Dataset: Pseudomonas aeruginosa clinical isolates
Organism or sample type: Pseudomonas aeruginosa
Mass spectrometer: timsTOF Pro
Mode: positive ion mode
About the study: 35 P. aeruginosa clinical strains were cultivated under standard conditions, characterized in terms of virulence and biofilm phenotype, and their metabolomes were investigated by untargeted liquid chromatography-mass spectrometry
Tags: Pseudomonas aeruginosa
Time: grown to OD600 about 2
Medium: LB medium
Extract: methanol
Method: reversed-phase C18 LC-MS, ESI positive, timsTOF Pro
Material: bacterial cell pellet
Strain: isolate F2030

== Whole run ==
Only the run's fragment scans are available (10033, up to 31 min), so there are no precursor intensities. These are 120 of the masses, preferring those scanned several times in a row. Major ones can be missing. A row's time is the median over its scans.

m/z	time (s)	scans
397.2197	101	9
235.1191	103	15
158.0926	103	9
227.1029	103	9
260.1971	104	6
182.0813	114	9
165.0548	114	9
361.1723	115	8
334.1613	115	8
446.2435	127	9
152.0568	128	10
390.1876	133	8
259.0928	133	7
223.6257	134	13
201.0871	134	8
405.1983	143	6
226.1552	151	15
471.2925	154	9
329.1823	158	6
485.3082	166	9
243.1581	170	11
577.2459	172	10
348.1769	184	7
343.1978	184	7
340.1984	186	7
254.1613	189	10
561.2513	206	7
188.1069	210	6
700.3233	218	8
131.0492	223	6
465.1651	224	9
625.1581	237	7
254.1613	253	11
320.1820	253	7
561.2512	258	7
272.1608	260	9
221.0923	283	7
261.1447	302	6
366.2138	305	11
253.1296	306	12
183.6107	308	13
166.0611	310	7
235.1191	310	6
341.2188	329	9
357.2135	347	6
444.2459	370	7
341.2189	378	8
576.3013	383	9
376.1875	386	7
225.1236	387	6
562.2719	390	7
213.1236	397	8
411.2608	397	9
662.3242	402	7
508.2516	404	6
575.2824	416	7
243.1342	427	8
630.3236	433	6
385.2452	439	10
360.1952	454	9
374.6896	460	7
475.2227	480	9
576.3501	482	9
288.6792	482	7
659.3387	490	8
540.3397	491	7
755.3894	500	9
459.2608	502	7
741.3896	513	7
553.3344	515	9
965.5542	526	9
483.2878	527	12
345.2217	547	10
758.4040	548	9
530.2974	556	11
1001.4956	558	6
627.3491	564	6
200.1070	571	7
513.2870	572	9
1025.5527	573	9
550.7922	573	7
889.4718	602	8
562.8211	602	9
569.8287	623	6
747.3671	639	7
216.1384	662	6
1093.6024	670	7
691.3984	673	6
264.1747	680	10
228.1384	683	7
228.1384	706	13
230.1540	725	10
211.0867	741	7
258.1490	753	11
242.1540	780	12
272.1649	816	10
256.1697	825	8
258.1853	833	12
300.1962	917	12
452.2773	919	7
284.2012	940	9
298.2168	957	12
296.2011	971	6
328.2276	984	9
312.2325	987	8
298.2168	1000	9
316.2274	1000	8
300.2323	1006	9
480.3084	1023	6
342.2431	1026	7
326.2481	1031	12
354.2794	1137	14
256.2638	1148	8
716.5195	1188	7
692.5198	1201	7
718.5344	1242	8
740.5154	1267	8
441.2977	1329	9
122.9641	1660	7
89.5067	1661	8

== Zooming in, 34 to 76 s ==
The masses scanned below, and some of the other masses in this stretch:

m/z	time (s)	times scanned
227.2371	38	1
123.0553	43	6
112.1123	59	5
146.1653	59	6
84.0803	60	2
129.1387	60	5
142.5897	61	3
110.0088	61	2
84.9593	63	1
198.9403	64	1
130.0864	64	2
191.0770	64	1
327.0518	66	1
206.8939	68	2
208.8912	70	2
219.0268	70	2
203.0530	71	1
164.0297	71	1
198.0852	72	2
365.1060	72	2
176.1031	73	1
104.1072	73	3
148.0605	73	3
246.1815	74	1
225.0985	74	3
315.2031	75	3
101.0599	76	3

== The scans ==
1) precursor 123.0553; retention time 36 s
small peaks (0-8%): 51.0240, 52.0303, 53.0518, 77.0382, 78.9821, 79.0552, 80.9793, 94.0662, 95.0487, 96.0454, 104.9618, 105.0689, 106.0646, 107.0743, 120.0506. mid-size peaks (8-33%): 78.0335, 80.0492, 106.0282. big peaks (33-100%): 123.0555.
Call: Ion C6H7N2O+, likely [M+H]+ of C6H6N2O; structure open. Confidence 0.97. Class: Pyridines and derivatives.
Ranked candidates for C6H6N2O [M+H]+:
  Nicotinamide, NC(=O)c1cccnc1 43%
  other 57%
Peak formulas, by exact mass:
  78.0335: C5H4N+ (loss of CH3NO)
  80.0492: C5H6N+ (loss of HNCO)
  96.0454: C5H6NO+ (loss of HCN)
  106.0282: C6H4NO+ (loss of NH3)
  123.0555: C6H7N2O+ precursor

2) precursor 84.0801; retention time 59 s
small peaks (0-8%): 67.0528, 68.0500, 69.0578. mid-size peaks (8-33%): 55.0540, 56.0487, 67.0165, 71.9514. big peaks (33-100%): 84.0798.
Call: Mass differences fit NH3 to 67.0528, C2H4 to 56.0487. By mass alone: 68.0500 C4H6N+, 55.0540 C4H7+.

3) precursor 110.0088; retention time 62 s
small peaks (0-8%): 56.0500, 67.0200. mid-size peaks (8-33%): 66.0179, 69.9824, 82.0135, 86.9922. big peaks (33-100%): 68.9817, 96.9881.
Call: Probably not a sample metabolite as such: magnesium adduct ion, MgC3H4NO2+. Confidence 0.73.

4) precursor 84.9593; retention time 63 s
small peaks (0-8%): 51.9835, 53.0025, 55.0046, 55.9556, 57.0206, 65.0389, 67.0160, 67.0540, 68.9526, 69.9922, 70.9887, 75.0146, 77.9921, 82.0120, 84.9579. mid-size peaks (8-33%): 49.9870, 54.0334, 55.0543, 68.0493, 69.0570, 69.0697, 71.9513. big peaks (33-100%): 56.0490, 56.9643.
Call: Mass differences fit CO to 56.9643.

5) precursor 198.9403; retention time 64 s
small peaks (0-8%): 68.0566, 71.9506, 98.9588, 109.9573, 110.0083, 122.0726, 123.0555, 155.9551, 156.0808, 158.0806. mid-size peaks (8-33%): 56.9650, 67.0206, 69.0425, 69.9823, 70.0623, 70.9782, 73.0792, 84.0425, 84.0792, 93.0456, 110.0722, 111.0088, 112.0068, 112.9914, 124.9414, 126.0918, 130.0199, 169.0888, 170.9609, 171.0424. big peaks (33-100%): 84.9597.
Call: Unknown.

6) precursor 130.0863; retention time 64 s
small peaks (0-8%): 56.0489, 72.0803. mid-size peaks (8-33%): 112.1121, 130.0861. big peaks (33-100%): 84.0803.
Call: Tentatively Pipecolic acid, O=C(O)C1CCCCN1 (C6H11NO2, [M+H]+). Confidence 0.61.
Ranked candidates for C6H11NO2 [M+H]+:
  Pipecolic acid, O=C(O)C1CCCCN1 61%
  other 39%
Peak formulas, by exact mass:
  56.0489: C3H6N+ (loss of C3H6O2)
  72.0803: C4H10N+ (loss of C2H2O2)
  84.0803: C5H10N+ (loss of CH2O2)
  130.0861: C6H12NO2+ precursor

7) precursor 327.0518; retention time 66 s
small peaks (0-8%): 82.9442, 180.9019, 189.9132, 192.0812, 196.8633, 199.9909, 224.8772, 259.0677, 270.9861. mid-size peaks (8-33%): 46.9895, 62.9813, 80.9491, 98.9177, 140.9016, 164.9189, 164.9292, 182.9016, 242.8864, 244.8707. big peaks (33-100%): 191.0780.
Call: Likely inorganic or metal-containing ion. Confidence 0.65.

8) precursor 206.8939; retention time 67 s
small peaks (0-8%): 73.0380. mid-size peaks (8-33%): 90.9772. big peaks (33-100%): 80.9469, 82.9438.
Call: Likely inorganic or metal-containing ion. Confidence 0.80.

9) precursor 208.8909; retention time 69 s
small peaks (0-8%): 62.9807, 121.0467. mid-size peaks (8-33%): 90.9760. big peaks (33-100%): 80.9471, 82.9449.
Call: Likely inorganic or metal-containing ion. Confidence 0.80.

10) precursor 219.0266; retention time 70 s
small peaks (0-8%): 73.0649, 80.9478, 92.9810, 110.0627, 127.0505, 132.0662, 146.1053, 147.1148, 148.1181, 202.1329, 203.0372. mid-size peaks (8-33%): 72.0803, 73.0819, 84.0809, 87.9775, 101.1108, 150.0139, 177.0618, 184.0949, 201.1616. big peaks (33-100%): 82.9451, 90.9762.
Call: By mass alone: 127.0505 C5H7N2O2+.

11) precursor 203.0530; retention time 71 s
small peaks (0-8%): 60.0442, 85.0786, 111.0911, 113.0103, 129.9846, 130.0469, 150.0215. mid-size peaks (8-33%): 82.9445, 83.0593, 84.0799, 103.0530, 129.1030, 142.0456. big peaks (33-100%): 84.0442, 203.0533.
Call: By mass alone: 84.0442 C4H6NO+, 60.0442 C2H6NO+. Often a marker: 84.0442 (glutamate or glutamine fragment); isomers are possible.

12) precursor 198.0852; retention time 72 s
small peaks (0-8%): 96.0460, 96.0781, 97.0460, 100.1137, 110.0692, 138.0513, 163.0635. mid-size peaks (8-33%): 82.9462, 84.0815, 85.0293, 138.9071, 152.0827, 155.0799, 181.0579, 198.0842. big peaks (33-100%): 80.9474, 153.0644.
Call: Ion formula C6H13N3NaO3+; adduct and structure open. A better scan would help confirm this.

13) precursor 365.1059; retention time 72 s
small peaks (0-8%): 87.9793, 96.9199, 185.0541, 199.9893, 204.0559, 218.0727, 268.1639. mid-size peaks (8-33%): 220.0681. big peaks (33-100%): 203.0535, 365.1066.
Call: Ion C12H22NaO11+, likely [M+Na]+ of C12H22O11; structure open. Confidence 0.83.
Peak formulas, by exact mass:
  203.0535: C6H12NaO6+
  365.1066: C12H22NaO11+ precursor

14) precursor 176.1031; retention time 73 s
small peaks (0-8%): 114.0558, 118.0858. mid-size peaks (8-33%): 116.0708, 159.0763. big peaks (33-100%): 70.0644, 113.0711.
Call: Neutral formula C6H13N3O3 ([M+H]+); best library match Citrulline, SMILES NC(=O)NCCCC(N)C(=O)O. No standard was run, so an isomer is possible.
Peak formulas, by exact mass:
  70.0644: C4H8N+
  113.0711: C5H9N2O+ (loss of CH5NO2)
  114.0558: C5H8NO2+ (loss of CH6N2O)
  116.0708: C5H10NO2+ from *CCCC(N)C(=O)O
  159.0763: C6H11N2O3+ (loss of NH3)

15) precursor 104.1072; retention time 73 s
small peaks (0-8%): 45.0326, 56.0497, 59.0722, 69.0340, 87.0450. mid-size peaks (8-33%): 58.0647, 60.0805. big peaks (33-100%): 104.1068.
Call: [M]+ of C5H14NO, probably Choline, C[N+](C)(C)CCO. Confidence 0.89. Class: Organonitrogen compounds.
Ranked candidates for C5H14NO [M]+:
  Choline, C[N+](C)(C)CCO 89%
  other 11%
Peak formulas, by exact mass:
  45.0326: C2H5O+ (loss of C3H9N)
  56.0497: C3H6N+
  58.0647: C3H8N+ dimethyliminium
  60.0805: C3H10N+ protonated trimethylamine
  104.1068: C5H14NO+ precursor

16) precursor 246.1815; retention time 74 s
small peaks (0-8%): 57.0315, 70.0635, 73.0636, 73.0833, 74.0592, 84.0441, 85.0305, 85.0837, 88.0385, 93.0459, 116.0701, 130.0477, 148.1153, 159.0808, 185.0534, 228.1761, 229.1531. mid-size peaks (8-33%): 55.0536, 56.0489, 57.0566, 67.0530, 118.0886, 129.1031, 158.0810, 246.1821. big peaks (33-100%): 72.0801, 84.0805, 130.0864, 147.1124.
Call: Ion C11H24N3O3+, likely [M+H]+ of C11H23N3O3; structure open. Confidence 0.97. Class: Carboxylic acids and derivatives.
Ranked candidates for C11H23N3O3 [M+H]+:
  Valyllysine, CC(C)C(N)C(=O)NC(CCCCN)C(=O)O 19%
  other 81%
Peak formulas, by exact mass:
  55.0536: C4H7+
  56.0489: C3H6N+
  72.0801: C4H10N+
  74.0592: C3H8NO+
  84.0441: C4H6NO+
  84.0805: C5H10N+
  88.0385: C3H6NO2+
  116.0701: C5H10NO2+
  129.1031: C6H13N2O+
  130.0864: C6H12NO2+
  147.1124: C6H15N2O2+ (loss of C5H9NO)
  158.0810: C7H12NO3+ (loss of C4H12N2)
  246.1821: C11H24N3O3+ precursor

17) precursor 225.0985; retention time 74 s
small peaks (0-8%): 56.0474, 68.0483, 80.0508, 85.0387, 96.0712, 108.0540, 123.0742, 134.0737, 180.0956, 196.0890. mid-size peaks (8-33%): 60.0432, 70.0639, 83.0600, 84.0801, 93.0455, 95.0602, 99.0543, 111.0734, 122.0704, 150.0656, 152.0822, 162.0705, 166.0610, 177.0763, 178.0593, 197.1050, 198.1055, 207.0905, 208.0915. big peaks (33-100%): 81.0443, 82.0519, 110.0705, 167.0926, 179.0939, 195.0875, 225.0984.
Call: Ion C9H13N4O3+, likely [M+H]+ of C9H12N4O3; structure open. Confidence 0.95.
Peak formulas, by exact mass:
  81.0443: C4H5N2+
  83.0600: C4H7N2+
  84.0801: C5H10N+
  85.0387: C3H5N2O+
  93.0455: C5H5N2+
  95.0602: C5H7N2+
  110.0705: C5H8N3+
  122.0704: C6H8N3+
  150.0656: C7H8N3O+ (loss of C2H5NO2)
  152.0822: C7H10N3O+ (loss of C2H3NO2)
  166.0610: C7H8N3O2+ (loss of C2H5NO)
  167.0926: C7H11N4O+ (loss of C2H2O2)
  177.0763: C8H9N4O+ (loss of CH4O2)
  195.0875: C8H11N4O2+ (loss of CH2O)
  225.0984: C9H13N4O3+ precursor

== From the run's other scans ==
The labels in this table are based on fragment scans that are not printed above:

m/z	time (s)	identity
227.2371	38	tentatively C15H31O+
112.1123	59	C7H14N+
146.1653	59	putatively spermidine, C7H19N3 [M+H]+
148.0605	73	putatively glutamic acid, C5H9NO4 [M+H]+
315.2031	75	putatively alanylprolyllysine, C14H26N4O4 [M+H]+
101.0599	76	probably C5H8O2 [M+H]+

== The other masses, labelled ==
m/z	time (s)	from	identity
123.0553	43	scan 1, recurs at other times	probably C6H6N2O [M+H]+ (perhaps background, or a peak's tail)
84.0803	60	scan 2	unlabelled
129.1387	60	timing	probably [M+H-NH3]+ of the molecule that gives 146.1653 (putatively spermidine)
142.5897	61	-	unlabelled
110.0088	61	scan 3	probably a magnesium adduct ion
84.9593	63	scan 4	unlabelled
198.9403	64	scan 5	unlabelled
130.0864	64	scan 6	tentatively Pipecolic acid, C6H11NO2 [M+H]+
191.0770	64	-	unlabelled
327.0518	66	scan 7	probably an inorganic or metal-containing ion
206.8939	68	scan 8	probably an inorganic or metal-containing ion
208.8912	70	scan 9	probably an inorganic or metal-containing ion
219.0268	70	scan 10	unlabelled
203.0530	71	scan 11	unlabelled
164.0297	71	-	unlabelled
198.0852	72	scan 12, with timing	probably [M+Na]+ of the molecule that gives 176.1031 (putatively Citrulline)
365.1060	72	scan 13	probably C12H22O11 [M+Na]+
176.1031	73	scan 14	putatively Citrulline, C6H13N3O3 [M+H]+
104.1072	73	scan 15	likely Choline, C5H14NO [M]+
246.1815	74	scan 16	probably C11H23N3O3 [M+H]+
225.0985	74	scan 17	probably C9H12N4O3 [M+H]+

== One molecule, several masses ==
- At 59 s, 2 masses probably come from one molecule, putatively spermidine (C7H19N3): 146.1653 [M+H]+ and 129.1387 [M+H-NH3]+.
- At 73 s, 2 masses probably come from one molecule, putatively Citrulline (C6H13N3O3): 176.1031 [M+H]+ and 198.0852 [M+Na]+.